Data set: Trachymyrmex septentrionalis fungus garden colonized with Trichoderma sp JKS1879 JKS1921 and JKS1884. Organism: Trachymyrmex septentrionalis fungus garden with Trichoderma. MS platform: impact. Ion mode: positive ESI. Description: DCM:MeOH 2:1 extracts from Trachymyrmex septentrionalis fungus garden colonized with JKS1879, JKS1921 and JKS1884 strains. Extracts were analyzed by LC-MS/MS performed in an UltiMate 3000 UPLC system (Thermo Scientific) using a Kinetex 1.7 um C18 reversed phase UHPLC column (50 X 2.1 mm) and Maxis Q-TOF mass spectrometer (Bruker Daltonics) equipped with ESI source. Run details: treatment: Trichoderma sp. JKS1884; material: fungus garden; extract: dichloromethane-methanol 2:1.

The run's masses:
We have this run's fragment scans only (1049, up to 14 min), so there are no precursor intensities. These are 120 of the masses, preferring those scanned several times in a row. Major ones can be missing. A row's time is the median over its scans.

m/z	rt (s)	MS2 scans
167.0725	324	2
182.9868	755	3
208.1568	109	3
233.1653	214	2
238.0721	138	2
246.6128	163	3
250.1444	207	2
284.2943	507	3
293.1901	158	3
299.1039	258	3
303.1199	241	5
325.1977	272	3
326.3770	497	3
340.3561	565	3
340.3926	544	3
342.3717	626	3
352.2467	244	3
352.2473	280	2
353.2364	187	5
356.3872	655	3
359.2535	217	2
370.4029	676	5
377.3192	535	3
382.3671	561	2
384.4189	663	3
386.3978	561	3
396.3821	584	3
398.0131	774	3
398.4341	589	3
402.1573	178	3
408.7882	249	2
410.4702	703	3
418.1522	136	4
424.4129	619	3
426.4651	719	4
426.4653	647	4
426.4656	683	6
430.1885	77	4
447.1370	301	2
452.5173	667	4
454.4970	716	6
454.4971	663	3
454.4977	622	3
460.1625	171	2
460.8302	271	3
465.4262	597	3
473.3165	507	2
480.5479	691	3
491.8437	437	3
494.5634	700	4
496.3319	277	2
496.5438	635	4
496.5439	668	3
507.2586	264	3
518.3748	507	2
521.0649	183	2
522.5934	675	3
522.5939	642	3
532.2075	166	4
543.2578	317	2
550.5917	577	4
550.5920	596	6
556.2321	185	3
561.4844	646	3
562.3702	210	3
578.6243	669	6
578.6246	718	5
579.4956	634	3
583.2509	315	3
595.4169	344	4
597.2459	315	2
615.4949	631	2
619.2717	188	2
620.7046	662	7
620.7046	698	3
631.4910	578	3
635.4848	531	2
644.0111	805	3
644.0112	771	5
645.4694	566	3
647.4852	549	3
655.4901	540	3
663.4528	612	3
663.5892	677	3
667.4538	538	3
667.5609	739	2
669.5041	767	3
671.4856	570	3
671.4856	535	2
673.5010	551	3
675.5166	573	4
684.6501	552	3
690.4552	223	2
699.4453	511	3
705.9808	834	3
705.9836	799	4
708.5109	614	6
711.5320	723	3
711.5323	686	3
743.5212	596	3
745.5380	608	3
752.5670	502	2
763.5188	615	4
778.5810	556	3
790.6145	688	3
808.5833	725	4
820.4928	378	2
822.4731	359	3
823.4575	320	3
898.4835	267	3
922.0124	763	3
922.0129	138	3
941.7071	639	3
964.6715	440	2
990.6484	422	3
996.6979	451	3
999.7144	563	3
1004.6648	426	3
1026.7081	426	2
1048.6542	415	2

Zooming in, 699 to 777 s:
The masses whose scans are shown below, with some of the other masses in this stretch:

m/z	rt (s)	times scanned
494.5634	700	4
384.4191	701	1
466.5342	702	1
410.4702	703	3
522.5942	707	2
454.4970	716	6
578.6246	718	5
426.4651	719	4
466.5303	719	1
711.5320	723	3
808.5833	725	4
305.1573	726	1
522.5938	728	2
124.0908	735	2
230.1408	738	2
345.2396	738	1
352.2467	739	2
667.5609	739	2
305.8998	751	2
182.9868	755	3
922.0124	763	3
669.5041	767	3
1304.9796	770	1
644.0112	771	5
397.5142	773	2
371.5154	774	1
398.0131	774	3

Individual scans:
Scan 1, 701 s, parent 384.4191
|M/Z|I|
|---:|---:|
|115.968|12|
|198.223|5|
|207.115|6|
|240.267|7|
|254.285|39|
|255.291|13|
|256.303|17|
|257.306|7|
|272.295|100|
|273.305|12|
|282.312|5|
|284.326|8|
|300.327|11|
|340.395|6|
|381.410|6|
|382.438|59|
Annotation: Tentative composition C25H54NO+. Estimated probability 0.57.
Fragment ions:
  198.223 C13H28N+
  254.285 C17H36N+
  256.303 C17H38N+
  272.295 C17H38NO+
  300.327 C19H42NO+ (C6H12 lost)
  340.395 C23H50N+ (C2H4O lost)

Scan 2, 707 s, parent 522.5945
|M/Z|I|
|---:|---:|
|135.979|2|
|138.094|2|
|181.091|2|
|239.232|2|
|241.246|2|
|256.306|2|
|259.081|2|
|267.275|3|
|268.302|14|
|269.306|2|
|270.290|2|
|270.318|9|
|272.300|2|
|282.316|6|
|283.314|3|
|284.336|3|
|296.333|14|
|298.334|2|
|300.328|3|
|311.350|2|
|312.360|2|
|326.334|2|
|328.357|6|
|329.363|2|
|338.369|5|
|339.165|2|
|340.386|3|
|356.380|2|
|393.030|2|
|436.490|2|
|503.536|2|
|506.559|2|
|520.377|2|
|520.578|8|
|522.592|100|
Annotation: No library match. Tentative formulas, best first: C36H76N+, score 0.13.

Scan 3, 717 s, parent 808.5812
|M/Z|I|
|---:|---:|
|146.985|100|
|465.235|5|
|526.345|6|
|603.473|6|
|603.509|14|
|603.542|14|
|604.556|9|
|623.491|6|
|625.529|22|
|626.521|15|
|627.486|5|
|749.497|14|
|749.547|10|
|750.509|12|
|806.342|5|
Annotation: Likely the lipid PC 38:5 (C46H82NO8P, [M+H]+). A better scan would help confirm this. Estimated probability 0.72.
Fragment ions:
  146.985 C4H4O4P+
  626.521 C40H68NO4+
  749.547 C44H78O7P+ (C2H5NO lost)
  750.509 C42H73NO8P+ (C4H10 lost)

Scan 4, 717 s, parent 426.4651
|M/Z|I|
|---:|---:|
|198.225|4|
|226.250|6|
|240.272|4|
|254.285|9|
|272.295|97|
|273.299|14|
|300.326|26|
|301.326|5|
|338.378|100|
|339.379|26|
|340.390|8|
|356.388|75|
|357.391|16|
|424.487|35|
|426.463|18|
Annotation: Tentative composition C28H60NO+. Estimated probability 0.51.
Fragment ions:
  240.272 C16H34N+
  254.285 C17H36N+
  272.295 C17H38NO+
  300.326 C19H42NO+
  338.378 C23H48N+ (C5H12O lost)
  356.388 C23H50NO+ (C5H10 lost)

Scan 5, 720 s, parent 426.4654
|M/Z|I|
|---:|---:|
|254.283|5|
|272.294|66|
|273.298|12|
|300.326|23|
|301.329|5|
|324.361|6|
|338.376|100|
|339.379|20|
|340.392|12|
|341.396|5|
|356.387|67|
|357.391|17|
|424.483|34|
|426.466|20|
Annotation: Tentative composition C28H60NO+. A better scan would help confirm this.

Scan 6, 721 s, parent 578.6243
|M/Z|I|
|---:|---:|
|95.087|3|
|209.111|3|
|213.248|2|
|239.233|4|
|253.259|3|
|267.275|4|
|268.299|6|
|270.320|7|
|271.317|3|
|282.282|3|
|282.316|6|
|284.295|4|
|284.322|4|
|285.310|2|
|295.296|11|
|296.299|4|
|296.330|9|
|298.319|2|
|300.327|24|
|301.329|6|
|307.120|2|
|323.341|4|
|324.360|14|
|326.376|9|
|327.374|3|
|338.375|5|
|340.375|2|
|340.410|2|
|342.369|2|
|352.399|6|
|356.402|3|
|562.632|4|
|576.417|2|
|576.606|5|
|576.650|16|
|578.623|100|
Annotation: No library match. No formula scored well. By mass alone: 95.087 C7H11+.

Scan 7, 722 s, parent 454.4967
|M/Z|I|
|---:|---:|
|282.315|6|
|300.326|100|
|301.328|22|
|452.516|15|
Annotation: Tentative composition C30H64NO+. Estimated probability 0.81.
Fragment ions:
  300.326 C19H42NO+

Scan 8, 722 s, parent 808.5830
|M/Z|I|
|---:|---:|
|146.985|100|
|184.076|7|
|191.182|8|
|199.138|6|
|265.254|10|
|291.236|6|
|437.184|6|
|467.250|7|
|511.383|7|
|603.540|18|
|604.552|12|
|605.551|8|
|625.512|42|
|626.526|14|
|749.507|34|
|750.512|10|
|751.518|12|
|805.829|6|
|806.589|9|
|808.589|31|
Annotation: Ion formula C44H84NNaO8P+; adduct and structure open. Estimated probability 0.95. Class: Glycerophospholipids.
Fragment ions:
  146.985 C4H4O4P+
  184.076 C12H10NO+
  191.182 C14H23+
  265.254 C18H33O+
  751.518 C40H75NNaO8P+•
  808.589 C44H84NNaO8P+ (precursor)

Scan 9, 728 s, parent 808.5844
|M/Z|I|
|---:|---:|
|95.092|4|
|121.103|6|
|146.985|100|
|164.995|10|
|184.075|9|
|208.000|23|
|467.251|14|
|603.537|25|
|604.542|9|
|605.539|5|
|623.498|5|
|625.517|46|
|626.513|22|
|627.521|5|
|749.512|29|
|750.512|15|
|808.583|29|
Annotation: Ion formula C44H84NNaO8P+; adduct and structure open. Estimated probability 0.95. Class: Glycerophospholipids.
Fragment ions:
  121.103 C9H13+
  146.985 C4H4O4P+
  208.000 C3H8NNaO6P+
  749.512 C41H75NaO8P+ (C3H9N lost)
  750.512 C40H74NNaO8P+ (C4H10 lost)
  808.583 C44H84NNaO8P+ (precursor)

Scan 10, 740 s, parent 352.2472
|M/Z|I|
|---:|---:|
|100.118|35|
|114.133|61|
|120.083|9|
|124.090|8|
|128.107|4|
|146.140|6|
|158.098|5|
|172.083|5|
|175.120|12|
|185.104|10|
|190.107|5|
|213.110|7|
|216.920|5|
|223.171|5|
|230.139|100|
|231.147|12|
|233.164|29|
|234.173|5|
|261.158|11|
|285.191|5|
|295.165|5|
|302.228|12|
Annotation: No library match. No formula scored well. By mass alone: 146.140 C5H16N5+.

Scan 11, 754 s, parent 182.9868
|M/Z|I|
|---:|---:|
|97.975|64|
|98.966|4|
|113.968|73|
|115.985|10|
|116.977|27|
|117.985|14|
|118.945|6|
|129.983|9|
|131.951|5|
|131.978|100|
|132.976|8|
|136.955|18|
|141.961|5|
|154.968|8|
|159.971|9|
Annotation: Likely inorganic or metal-containing ion. Estimated probability 0.80.

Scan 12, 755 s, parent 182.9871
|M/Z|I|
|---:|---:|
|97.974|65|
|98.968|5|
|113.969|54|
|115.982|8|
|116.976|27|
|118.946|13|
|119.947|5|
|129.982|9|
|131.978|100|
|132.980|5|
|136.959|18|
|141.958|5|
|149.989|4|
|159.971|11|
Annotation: Likely inorganic or metal-containing ion. Estimated probability 0.80.

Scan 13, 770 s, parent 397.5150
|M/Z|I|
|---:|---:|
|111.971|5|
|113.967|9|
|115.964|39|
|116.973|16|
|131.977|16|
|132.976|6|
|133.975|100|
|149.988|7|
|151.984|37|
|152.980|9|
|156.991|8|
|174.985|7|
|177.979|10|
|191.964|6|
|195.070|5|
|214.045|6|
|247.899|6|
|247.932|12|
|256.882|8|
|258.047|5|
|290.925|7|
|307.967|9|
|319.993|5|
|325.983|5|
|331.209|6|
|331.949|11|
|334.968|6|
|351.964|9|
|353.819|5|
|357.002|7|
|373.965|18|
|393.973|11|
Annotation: Likely inorganic or metal-containing ion. Estimated probability 0.80.

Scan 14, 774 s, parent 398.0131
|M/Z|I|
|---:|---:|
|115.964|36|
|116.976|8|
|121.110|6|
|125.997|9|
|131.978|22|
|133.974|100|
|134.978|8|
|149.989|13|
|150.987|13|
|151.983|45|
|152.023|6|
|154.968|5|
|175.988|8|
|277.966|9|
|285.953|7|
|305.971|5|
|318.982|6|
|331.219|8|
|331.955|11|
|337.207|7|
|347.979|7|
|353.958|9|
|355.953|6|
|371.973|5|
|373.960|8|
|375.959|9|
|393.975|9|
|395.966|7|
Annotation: Likely inorganic or metal-containing ion. Estimated probability 0.80.

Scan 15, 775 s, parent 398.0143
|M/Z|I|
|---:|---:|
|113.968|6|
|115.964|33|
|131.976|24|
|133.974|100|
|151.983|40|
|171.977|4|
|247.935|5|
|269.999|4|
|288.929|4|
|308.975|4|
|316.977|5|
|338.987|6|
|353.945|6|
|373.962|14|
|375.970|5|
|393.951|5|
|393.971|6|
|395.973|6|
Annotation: Likely inorganic or metal-containing ion. Estimated probability 0.80.

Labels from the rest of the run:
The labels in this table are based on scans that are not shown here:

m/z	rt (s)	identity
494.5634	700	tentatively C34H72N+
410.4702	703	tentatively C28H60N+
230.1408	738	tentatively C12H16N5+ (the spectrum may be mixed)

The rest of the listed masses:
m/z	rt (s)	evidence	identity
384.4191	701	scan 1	tentatively C25H54NO+
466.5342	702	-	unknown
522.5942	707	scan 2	unknown
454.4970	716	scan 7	tentatively C30H64NO+
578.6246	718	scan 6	unknown
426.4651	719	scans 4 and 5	tentatively C28H60NO+
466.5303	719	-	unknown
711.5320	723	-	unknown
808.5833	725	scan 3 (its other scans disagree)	likely PC 38:5, C46H82NO8P [M+H]+
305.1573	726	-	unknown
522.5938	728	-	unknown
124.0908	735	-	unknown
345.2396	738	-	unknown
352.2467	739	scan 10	unknown
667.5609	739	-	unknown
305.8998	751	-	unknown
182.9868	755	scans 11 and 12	probably an inorganic or metal-containing ion
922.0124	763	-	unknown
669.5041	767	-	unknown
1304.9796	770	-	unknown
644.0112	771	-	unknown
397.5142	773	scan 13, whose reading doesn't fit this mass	unknown
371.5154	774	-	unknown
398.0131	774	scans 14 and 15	probably an inorganic or metal-containing ion